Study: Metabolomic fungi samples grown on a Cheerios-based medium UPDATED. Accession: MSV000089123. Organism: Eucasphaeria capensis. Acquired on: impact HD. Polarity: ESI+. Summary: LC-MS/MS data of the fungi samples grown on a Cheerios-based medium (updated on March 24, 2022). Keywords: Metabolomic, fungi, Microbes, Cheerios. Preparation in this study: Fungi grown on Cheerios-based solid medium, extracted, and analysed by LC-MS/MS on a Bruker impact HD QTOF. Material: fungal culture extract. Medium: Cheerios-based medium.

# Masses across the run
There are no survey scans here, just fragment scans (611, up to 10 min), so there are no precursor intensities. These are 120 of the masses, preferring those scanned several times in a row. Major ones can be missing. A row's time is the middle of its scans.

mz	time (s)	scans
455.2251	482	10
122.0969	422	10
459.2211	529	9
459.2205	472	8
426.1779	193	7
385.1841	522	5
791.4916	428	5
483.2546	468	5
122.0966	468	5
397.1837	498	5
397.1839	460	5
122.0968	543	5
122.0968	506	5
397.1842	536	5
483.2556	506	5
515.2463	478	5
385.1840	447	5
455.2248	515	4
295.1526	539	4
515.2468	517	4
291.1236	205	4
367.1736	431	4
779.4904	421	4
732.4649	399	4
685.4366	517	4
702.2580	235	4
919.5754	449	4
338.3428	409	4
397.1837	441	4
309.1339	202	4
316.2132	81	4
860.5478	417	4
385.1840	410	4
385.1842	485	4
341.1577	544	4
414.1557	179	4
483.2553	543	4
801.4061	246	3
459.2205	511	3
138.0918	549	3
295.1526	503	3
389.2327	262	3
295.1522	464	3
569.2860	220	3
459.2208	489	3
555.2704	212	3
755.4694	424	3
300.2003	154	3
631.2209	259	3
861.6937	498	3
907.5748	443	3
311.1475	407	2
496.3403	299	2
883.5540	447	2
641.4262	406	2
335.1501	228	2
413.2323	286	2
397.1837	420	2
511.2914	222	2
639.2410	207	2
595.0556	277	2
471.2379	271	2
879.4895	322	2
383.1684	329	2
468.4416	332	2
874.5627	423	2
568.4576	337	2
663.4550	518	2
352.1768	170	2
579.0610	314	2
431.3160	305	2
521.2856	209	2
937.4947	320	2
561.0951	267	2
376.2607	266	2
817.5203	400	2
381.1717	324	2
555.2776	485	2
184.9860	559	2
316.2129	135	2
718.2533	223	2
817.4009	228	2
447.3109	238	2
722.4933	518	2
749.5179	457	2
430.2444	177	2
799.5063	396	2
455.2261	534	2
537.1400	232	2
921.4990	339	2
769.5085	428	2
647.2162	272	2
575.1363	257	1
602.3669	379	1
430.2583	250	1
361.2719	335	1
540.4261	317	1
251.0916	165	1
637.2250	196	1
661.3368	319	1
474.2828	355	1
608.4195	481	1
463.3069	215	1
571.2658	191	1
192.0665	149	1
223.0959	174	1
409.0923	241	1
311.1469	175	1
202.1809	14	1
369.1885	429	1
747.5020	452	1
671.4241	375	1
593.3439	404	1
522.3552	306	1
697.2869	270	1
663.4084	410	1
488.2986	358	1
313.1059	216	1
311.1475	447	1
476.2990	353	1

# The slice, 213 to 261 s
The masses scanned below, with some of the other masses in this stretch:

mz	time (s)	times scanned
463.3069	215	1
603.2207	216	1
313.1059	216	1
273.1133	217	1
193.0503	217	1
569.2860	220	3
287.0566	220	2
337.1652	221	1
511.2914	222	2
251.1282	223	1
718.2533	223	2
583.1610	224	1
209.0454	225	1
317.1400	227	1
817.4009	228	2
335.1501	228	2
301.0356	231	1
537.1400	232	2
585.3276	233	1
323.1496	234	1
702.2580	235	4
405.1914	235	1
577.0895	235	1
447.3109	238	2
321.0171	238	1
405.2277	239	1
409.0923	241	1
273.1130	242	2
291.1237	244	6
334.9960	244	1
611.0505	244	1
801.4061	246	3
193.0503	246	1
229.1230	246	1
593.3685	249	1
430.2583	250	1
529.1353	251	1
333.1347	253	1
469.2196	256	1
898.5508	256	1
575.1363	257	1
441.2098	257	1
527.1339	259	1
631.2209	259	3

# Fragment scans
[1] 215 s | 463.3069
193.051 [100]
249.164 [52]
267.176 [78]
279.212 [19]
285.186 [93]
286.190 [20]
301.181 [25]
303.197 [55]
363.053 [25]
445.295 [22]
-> Ion C27H43O6+, likely [M+H]+ of C27H42O6; structure open. Likely class: Steroids and steroid derivatives.
Assigned peaks: 445.295 = C27H41O5+ (loss of H2O); 303.197 = C19H27O3+; 301.181 = C19H25O3+; 285.186 = C19H25O2+; 249.164 = C19H21+; 193.051 = C10H9O4+

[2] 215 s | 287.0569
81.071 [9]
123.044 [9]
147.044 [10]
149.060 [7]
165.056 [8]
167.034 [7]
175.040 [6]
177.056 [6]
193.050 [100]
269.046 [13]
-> Ion formula probably C15H11O6+.

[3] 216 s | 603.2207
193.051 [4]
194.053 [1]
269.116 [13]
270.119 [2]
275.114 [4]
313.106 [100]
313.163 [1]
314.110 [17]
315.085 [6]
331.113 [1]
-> Ion formula probably C32H36NaO10+.
Assigned peaks: 269.116 = C15H18NaO3+

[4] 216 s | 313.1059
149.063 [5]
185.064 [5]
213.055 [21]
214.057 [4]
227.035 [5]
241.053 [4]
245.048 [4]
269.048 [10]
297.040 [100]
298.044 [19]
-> Ion formula probably C16H18NaO5+. Another ion of the same compound would help confirm this. Some main peaks are unassigned, so the spectrum may be mixed.

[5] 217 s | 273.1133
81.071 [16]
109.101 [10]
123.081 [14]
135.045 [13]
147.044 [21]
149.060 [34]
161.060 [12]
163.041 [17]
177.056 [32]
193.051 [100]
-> Ion formula probably C16H17O4+.
Assigned peaks: 193.051 = C10H9O4+ (loss of C6H8); 177.056 = C10H9O3+ (loss of C6H8O); 163.041 = C9H7O3+; 161.060 = C10H9O2+; 149.060 = C9H9O2+; 147.044 = C9H7O2+; 135.045 = C8H7O2+; 123.081 = C8H11O+; 109.101 = C8H13+; 81.071 = C6H9+

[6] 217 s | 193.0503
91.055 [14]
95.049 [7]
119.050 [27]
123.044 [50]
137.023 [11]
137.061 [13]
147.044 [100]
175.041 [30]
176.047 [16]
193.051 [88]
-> Ion formula C10H9O4+; adduct and structure open.
Assigned peaks: 193.051 = C10H9O4+ (precursor); 176.047 = C10H8O3+•; 147.044 = C9H7O2+ (loss of CH2O2); 137.023 = C7H5O3+ (loss of C3H4O); 119.050 = C8H7O+ (loss of C2H2O3); 95.049 = C6H7O+ (loss of C4H2O3); 91.055 = C7H7+

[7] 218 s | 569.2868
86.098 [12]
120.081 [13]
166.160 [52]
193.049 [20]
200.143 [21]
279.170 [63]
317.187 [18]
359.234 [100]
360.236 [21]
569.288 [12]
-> Fragments with one fitting formula: 166.160 C11H20N+, 120.081 C8H10N+, 86.098 C5H12N+. No formula scored well. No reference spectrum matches.

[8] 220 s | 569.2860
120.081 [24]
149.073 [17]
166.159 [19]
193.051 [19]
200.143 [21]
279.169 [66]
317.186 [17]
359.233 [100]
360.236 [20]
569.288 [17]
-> Fragments with one fitting formula: 166.159 C11H20N+, 120.081 C8H10N+. Commonly read as 120.081 (phenylalanine immonium), though other structures fit. No formula scored well. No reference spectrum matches.

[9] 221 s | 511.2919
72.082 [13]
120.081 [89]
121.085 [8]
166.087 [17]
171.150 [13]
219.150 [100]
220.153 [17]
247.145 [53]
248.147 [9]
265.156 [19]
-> Likely Bilaid A, CC(C)C(NC(=O)C(N)Cc1ccccc1)C(=O)NC(C(=O)NC(Cc1ccccc1)C(=O)O)C(C)C or a close isomer (C28H38N4O5, [M+H]+).
Assigned peaks: 265.156 = C14H21N2O3+; 247.145 = C14H19N2O2+; 219.150 = C13H19N2O+; 171.150 = C9H19N2O+; 166.087 = C9H12NO2+; 120.081 = C8H10N+; 72.082 = C4H10N+

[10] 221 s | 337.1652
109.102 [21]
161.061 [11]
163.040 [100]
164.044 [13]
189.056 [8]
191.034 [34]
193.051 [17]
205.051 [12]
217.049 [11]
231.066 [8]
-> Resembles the [M+H]+ spectrum of 5,13,15-trihydroxy-9-methyl-10-oxabicyclo[10.4.0]hexadeca-1(12),13,15-triene-3,11-dione (CC1CCCC(O)CC(=O)Cc2cc(O)cc(O)c2C(=O)O1, m/z 309.1333); the precursor differs by +C2H4. (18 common, 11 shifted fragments) Formula C18H24O6, [M+H]+. The link is tentative.
Assigned peaks: 205.051 = C11H9O4+; 193.051 = C10H9O4+; 191.034 = C10H7O4+; 189.056 = C11H9O3+; 163.040 = C9H7O3+; 161.061 = C10H9O2+; 109.102 = C8H13+

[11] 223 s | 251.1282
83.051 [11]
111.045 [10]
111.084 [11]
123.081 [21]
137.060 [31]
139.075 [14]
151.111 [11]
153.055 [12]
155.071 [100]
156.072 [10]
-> Ion C14H19O4+, likely [M+H]+ of C14H18O4; structure open.
Assigned peaks: 155.071 = C8H11O3+ (loss of C6H8O); 153.055 = C8H9O3+ (loss of C6H10O); 151.111 = C10H15O+; 139.075 = C8H11O2+; 123.081 = C8H11O+; 111.045 = C6H7O2+

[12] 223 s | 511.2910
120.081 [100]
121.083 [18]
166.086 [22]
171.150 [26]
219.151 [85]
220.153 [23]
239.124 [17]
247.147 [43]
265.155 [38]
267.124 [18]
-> Tentatively Bilaid A, CC(C)C(NC(=O)C(N)Cc1ccccc1)C(=O)NC(C(=O)NC(Cc1ccccc1)C(=O)O)C(C)C or a related isomer (C28H38N4O5, [M+H]+).
Assigned peaks: 265.155 = C14H21N2O3+; 247.147 = C14H19N2O2+; 219.151 = C13H19N2O+; 171.150 = C9H19N2O+; 166.086 = C9H12NO2+; 120.081 = C8H10N+

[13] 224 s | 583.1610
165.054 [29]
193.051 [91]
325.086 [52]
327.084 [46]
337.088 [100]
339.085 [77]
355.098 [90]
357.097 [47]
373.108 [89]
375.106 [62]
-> Ion formula probably C33H27O10+.
Assigned peaks: 375.106 = C19H19O8+; 373.108 = C23H17O5+; 357.097 = C19H17O7+; 355.098 = C23H15O4+; 337.088 = C23H13O3+; 325.086 = C22H13O3+; 193.051 = C10H9O4+; 165.054 = C9H9O3+

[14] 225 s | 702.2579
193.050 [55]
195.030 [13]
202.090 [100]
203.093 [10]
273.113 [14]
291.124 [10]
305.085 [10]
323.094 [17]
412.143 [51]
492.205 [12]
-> No formula scored well. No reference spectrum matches.

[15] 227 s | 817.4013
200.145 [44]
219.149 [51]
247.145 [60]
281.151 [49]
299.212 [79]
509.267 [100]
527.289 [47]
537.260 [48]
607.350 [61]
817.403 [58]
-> No formula scored well. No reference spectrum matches.

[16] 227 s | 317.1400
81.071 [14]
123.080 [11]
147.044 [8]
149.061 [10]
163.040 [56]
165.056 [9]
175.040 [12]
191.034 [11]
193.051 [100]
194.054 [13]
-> Ion C18H21O5+, likely [M+H]+ of C18H20O5; structure open.
Assigned peaks: 193.051 = C10H9O4+; 191.034 = C10H7O4+; 175.040 = C10H7O3+; 165.056 = C9H9O3+; 163.040 = C9H7O3+; 149.061 = C9H9O2+; 147.044 = C9H7O2+; 123.080 = C8H11O+; 81.071 = C6H9+

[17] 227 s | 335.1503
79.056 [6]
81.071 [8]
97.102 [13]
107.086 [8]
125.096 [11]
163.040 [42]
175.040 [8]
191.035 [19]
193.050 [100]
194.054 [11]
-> Ion C18H23O6+, likely [M+H]+ of C18H22O6; structure open.
Ranked candidates for C18H22O6 [M+H]+: 4'-hydroxymonocillin IV, CC1CC=CCCC(O)CC(=O)Cc2cc(O)cc(O)c2C(=O)O1, p=9%; CC1CCC2CCC(CC(=O)Cc3cc(O)cc(O)c3C(=O)O1)O2 (in silico), p=4%; other, p=87%
Assigned peaks: 193.050 = C10H9O4+; 191.035 = C10H7O4+; 175.040 = C10H7O3+; 163.040 = C9H7O3+; 125.096 = C8H13O+; 107.086 = C8H11+; 97.102 = C7H13+; 81.071 = C6H9+; 79.056 = C6H7+

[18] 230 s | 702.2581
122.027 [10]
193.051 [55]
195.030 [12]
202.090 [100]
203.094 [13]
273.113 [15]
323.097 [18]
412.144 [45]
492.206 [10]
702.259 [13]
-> No formula scored well. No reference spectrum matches.

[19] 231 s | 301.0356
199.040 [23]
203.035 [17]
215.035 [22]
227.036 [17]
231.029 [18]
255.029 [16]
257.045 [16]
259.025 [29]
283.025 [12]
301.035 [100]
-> Ion C15H9O7+, likely [M+H]+ of C15H8O7; structure open.
Assigned peaks: 301.035 = C15H9O7+ (precursor); 259.025 = C13H7O6+ (loss of C2H2O); 257.045 = C14H9O5+ (loss of CO2); 231.029 = C12H7O5+ (loss of C3H2O2); 227.036 = C13H7O4+ (loss of C2H2O3); 215.035 = C12H7O4+ (loss of C3H2O3); 203.035 = C11H7O4+ (loss of C4H2O3); 199.040 = C12H7O3+

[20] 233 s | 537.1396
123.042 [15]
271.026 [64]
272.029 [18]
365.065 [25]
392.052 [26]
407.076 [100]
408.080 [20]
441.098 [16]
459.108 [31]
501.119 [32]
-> Neutral losses: 2 H2O to 501.119. No formula scored well. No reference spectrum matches.

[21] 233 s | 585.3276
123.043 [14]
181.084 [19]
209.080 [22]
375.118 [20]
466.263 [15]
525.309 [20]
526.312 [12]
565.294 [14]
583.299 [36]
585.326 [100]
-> Neutral losses: C2H4O2 to 525.309. No formula scored well. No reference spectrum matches.

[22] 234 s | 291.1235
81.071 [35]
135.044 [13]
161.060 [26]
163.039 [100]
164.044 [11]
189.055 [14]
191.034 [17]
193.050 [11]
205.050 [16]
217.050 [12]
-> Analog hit: 5,13,15-trihydroxy-9-methyl-10-oxabicyclo[10.4.0]hexadeca-1(12),13,15-triene-3,11-dione | CC1CCCC(O)CC(=O)Cc2cc(O)cc(O)c2C(=O)O1 | [M+H]+ | delta -18.0106 | -H2O. (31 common, 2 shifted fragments) Ion formula C16H19O5+. Reads as water lost: an anhydro form, or an in-source dehydration ion of the same compound. Treat the relationship as a lead only.
Assigned peaks: 217.050 = C12H9O4+ (loss of C4H10O); 205.050 = C11H9O4+ (loss of C5H10O); 193.050 = C10H9O4+ (loss of C6H10O); 191.034 = C10H7O4+; 189.055 = C11H9O3+; 163.039 = C9H7O3+; 161.060 = C10H9O2+; 135.044 = C8H7O2+; 81.071 = C6H9+

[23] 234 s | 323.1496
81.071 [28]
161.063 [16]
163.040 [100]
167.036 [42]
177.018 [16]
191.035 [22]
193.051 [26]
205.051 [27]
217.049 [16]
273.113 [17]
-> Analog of 5,13,15-trihydroxy-9-methyl-10-oxabicyclo[10.4.0]hexadeca-1(12),13,15-triene-3,11-dione (CC1CCCC(O)CC(=O)Cc2cc(O)cc(O)c2C(=O)O1); mass difference +14.0157, +CH2. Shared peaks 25, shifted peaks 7. Likely C17H22O6, observed as [M+H]+. Probably one more CH2 (methylated form or homolog); the site is not known. The link is tentative.
Assigned peaks: 273.113 = C16H17O4+; 205.051 = C11H9O4+; 193.051 = C10H9O4+; 191.035 = C10H7O4+; 177.018 = C9H5O4+; 167.036 = C8H7O4+; 163.040 = C9H7O3+; 81.071 = C6H9+

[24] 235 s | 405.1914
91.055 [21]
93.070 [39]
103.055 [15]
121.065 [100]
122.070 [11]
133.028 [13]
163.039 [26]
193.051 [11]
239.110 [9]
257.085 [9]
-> Ion C22H29O7+, likely [M+H]+ of C22H28O7; structure open.
Assigned peaks: 193.051 = C10H9O4+; 163.039 = C9H7O3+; 133.028 = C8H5O2+; 121.065 = C8H9O+; 103.055 = C8H7+; 93.070 = C7H9+; 91.055 = C7H7+

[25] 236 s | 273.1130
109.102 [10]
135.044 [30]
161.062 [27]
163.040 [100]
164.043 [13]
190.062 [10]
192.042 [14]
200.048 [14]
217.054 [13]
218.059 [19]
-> Ion C16H17O4+, likely [M+H]+ of C16H16O4; structure open.
Ranked candidates for C16H16O4 [M+H]+: 4-methyl-5,7-bis(prop-2-enoxy)chromen-2-one, C=CCOc1cc(OCC=C)c2c(C)cc(=O)oc2c1, p=7%; 6,7-diallyloxy-4-methylcoumarin, C=CCOc1cc2oc(=O)cc(C)c2cc1OCC=C, p=7%; 7,8-diallyloxy-4-methylcoumarin, C=CCOc1ccc2c(C)cc(=O)oc2c1OCC=C, p=6%; other, p=80%
Assigned peaks: 218.059 = C12H10O4+•; 200.048 = C12H8O3+•; 192.042 = C10H8O4+•; 163.040 = C9H7O3+; 135.044 = C8H7O2+; 109.102 = C8H13+

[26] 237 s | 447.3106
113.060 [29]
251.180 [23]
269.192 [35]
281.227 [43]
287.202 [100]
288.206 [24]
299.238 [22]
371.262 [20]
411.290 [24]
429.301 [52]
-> Ion C27H43O5+, likely [M+H]+ of C27H42O5; structure open. Likely class: Steroids and steroid derivatives.
Assigned peaks: 429.301 = C27H41O4+ (loss of H2O); 411.290 = C27H39O3+ (loss of 2 H2O); 371.262 = C24H35O3+ (loss of C3H8O2); 299.238 = C21H31O+; 287.202 = C19H27O2+; 281.227 = C21H29+; 269.192 = C19H25O+; 113.060 = C6H9O2+

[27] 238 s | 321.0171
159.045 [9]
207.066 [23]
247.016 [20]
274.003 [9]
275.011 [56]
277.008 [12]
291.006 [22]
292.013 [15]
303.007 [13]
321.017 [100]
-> Tentatively O=C1c2cc(CO)cc(O)c2C(=O)c2c1cc(O)c(Cl)c2O or a related isomer (C15H9ClO6, [M+H]+).
Ranked candidates for C15H9ClO6 [M+H]+: O=C1c2cc(CO)cc(O)c2C(=O)c2c1cc(O)c(Cl)c2O, p=45%; 5-Chloro-w-hydroxyemodin, O=C1c2c(O)cc(CO)cc2C(=O)c2c(Cl)c(O)cc(O)c21, p=3%; other, p=52%
Assigned peaks: 321.017 = C15H10ClO6+ (precursor); 303.007 = C15H8ClO5+ (loss of H2O); 292.013 = C14H9ClO5+•; 291.006 = C14H8ClO5+ (loss of CH2O); 275.011 = C14H8ClO4+ (loss of CH2O2); 274.003 = C14H7ClO4+•; 247.016 = C13H8ClO3+ (loss of C2H2O3); 159.045 = C10H7O2+

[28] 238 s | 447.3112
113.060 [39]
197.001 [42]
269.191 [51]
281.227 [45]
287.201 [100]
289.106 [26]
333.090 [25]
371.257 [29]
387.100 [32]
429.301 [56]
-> Ion C27H43O5+, likely [M+H]+ of C27H42O5; structure open.
Assigned peaks: 429.301 = C27H41O4+ (loss of H2O); 371.257 = C24H35O3+ (loss of C3H8O2); 287.201 = C19H27O2+; 281.227 = C21H29+; 269.191 = C19H25O+; 113.060 = C6H9O2+

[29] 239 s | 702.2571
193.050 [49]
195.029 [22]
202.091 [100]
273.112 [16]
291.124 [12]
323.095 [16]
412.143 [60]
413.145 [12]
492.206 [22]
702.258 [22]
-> Ion formula probably C38H40NO12+. Another ion of the same compound would help confirm this.
Assigned peaks: 702.258 = C38H40NO12+ (precursor); 412.143 = C22H22NO7+; 323.095 = C22H13NO2+•; 291.124 = C16H19O5+; 273.112 = C16H17O4+; 195.029 = C9H7O5+; 193.050 = C10H9O4+

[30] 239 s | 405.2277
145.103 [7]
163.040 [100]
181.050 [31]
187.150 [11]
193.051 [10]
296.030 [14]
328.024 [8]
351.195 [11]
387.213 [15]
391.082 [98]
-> Ion C23H33O6+, likely [M+H]+ of C23H32O6; structure open.
Assigned peaks: 351.195 = C23H27O3+ (loss of 3 H2O); 193.051 = C10H9O4+; 187.150 = C14H19+; 181.050 = C9H9O4+; 163.040 = C9H7O3+

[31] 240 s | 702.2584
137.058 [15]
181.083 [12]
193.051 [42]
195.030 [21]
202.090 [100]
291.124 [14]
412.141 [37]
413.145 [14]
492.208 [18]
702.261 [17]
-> No formula scored well. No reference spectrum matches.

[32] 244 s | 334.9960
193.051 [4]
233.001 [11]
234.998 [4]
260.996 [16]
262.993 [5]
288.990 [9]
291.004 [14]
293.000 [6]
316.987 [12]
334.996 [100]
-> Neutral losses: H2O to 316.987, CH2O2 to 288.990, C2H2O3 to 260.996. No formula scored well. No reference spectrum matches.

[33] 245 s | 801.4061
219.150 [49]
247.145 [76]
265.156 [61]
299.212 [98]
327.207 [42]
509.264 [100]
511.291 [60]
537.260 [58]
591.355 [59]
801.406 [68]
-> No formula scored well. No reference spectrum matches.

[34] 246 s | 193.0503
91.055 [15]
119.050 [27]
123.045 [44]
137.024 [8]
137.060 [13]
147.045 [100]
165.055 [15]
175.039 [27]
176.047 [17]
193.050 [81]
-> Ion formula C10H9O4+; adduct and structure open.
Assigned peaks: 193.050 = C10H9O4+ (precursor); 176.047 = C10H8O3+•; 175.039 = C10H7O3+ (loss of H2O); 165.055 = C9H9O3+ (loss of CO); 147.045 = C9H7O2+ (loss of CH2O2); 137.024 = C7H5O3+ (loss of C3H4O); 119.050 = C8H7O+ (loss of C2H2O3); 91.055 = C7H7+

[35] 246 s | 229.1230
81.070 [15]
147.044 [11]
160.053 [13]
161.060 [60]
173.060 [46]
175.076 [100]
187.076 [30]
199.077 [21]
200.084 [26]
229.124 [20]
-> Ion formula C15H17O2+; adduct and structure open.
Assigned peaks: 229.124 = C15H17O2+ (precursor); 200.084 = C13H12O2+•; 199.077 = C13H11O2+ (loss of C2H6); 187.076 = C12H11O2+ (loss of C3H6); 175.076 = C11H11O2+ (loss of C4H6); 173.060 = C11H9O2+ (loss of C4H8); 161.060 = C10H9O2+ (loss of C5H8); 160.053 = C10H8O2+•; 147.044 = C9H7O2+ (loss of C6H10); 81.070 = C6H9+

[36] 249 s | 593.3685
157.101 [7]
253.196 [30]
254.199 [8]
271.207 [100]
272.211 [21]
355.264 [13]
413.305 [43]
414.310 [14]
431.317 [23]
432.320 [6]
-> Tentatively CC1C2C(CC3C4CC=C5CC(O)CCC5(C)C4CCC32C)OC12CCC(C)(COC1OC(CO)C(O)C(O)C1O)O2 or a related isomer (C33H52O9, [M+H]+). Likely class: Steroids and steroid derivatives.
Assigned peaks: 431.317 = C27H43O4+; 413.305 = C27H41O3+; 355.264 = C24H35O2+; 271.207 = C19H27O+; 253.196 = C19H25+; 157.101 = C12H13+

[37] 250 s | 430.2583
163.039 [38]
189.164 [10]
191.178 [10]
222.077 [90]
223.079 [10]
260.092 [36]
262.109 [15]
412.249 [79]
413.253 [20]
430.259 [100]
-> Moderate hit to Stachybotramide, CC1CCC2C(C)(C)C(O)CCC2(C)C12Cc1c(O)cc3c(c1O2)CN(CCO)C3=O; C25H35NO5 as [M+H]+. The formula is firmer than the structure. Belongs to Organoheterocyclic compounds > Isoindoles and derivatives.
Assigned peaks: 430.259 = C25H36NO5+ (precursor); 412.249 = C25H34NO4+ (loss of H2O); 262.109 = C14H16NO4+; 260.092 = C14H14NO4+; 222.077 = C11H12NO4+; 189.164 = C14H21+

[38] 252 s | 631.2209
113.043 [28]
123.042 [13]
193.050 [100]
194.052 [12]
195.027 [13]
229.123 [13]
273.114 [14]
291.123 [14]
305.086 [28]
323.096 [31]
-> No formula scored well. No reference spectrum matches.

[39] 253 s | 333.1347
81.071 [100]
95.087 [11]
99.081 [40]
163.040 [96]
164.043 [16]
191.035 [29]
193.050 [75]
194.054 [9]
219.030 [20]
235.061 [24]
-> Ion C18H21O6+, likely [M+H]+ of C18H20O6; structure open.
Assigned peaks: 235.061 = C12H11O5+ (loss of C6H10O); 219.030 = C11H7O5+; 193.050 = C10H9O4+; 191.035 = C10H7O4+; 163.040 = C9H7O3+; 99.081 = C6H11O+; 95.087 = C7H11+; 81.071 = C6H9+

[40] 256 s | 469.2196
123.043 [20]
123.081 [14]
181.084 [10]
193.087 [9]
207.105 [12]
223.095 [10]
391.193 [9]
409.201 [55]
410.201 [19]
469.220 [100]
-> Ion formula probably C25H34NaO7+.
Ranked candidates for C25H34O7 [M+Na]+: Acetylstrophanthidin, CC(=O)OC1CCC2(C=O)C3CCC4(C)C(C5=CC(=O)OC5)CCC4(O)C3CCC2(O)C1, p=34%; other, p=66%
Assigned peaks: 469.220 = C25H34NaO7+ (precursor); 409.201 = C23H30NaO5+ (loss of C2H4O2); 391.193 = C25H27O4+; 223.095 = C10H16NaO4+; 193.087 = C11H13O3+; 181.084 = C8H14NaO3+; 123.081 = C8H11O+

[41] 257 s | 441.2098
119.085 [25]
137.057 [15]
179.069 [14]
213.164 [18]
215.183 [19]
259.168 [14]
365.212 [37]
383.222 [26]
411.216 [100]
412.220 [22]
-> No formula scored well. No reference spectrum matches.

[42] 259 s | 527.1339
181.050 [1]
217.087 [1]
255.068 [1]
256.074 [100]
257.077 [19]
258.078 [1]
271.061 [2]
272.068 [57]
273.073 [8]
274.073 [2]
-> Ion formula probably C30H23O9+.
Assigned peaks: 272.068 = C15H12O5+•; 256.074 = C15H12O4+•

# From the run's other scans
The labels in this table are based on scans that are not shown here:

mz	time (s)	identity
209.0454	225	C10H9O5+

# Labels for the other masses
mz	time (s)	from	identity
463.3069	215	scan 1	probably C27H42O6 [M+H]+
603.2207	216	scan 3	tentatively C32H36NaO10+
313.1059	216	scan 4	tentatively C16H18NaO5+ (the spectrum may be mixed)
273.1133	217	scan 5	tentatively C16H17O4+
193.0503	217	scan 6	C10H9O4+
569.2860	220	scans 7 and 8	unknown
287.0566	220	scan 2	tentatively C15H11O6+
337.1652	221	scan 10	probably C18H24O6 [M+H]+
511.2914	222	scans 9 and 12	likely Bilaid A or an isomer, C28H38N4O5 [M+H]+
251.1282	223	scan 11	probably C14H18O4 [M+H]+
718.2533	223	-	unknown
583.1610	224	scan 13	tentatively C33H27O10+
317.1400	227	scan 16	probably C18H20O5 [M+H]+
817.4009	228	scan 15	unknown
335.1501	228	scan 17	probably C18H22O6 [M+H]+
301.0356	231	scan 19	probably C15H8O7 [M+H]+
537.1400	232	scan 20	unknown
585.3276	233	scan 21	unknown
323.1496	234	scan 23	probably C17H22O6 [M+H]+
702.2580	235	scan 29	tentatively C38H40NO12+
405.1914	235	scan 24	probably C22H28O7 [M+H]+
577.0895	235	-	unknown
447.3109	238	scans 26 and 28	probably C27H42O5 [M+H]+
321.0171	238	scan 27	tentatively O=C1c2cc(CO)cc(O)c2C(=O)c2c1cc(O)c(Cl)c2O or an isomer, C15H9ClO6 [M+H]+
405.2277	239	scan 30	probably C23H32O6 [M+H]+
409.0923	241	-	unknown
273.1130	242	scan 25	probably C16H16O4 [M+H]+
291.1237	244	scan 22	C16H19O5+
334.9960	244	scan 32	unknown
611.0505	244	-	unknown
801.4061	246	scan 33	unknown
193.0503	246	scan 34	C10H9O4+
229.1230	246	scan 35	C15H17O2+
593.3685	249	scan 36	tentatively CC1C2C(CC3C4CC=C5CC(O)CCC5(C)C4CCC32C)OC12CCC(C)(COC1OC(CO)C(O)C(O)C1O)O2 or an isomer, C33H52O9 [M+H]+
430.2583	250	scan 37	tentatively Stachybotramide or an isomer, C25H35NO5 [M+H]+
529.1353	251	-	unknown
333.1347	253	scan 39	probably C18H20O6 [M+H]+
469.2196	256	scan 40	tentatively C25H34NaO7+
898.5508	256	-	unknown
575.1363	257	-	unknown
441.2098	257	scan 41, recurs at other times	unknown (perhaps background, or a peak's tail)
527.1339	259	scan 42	tentatively C30H23O9+
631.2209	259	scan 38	unknown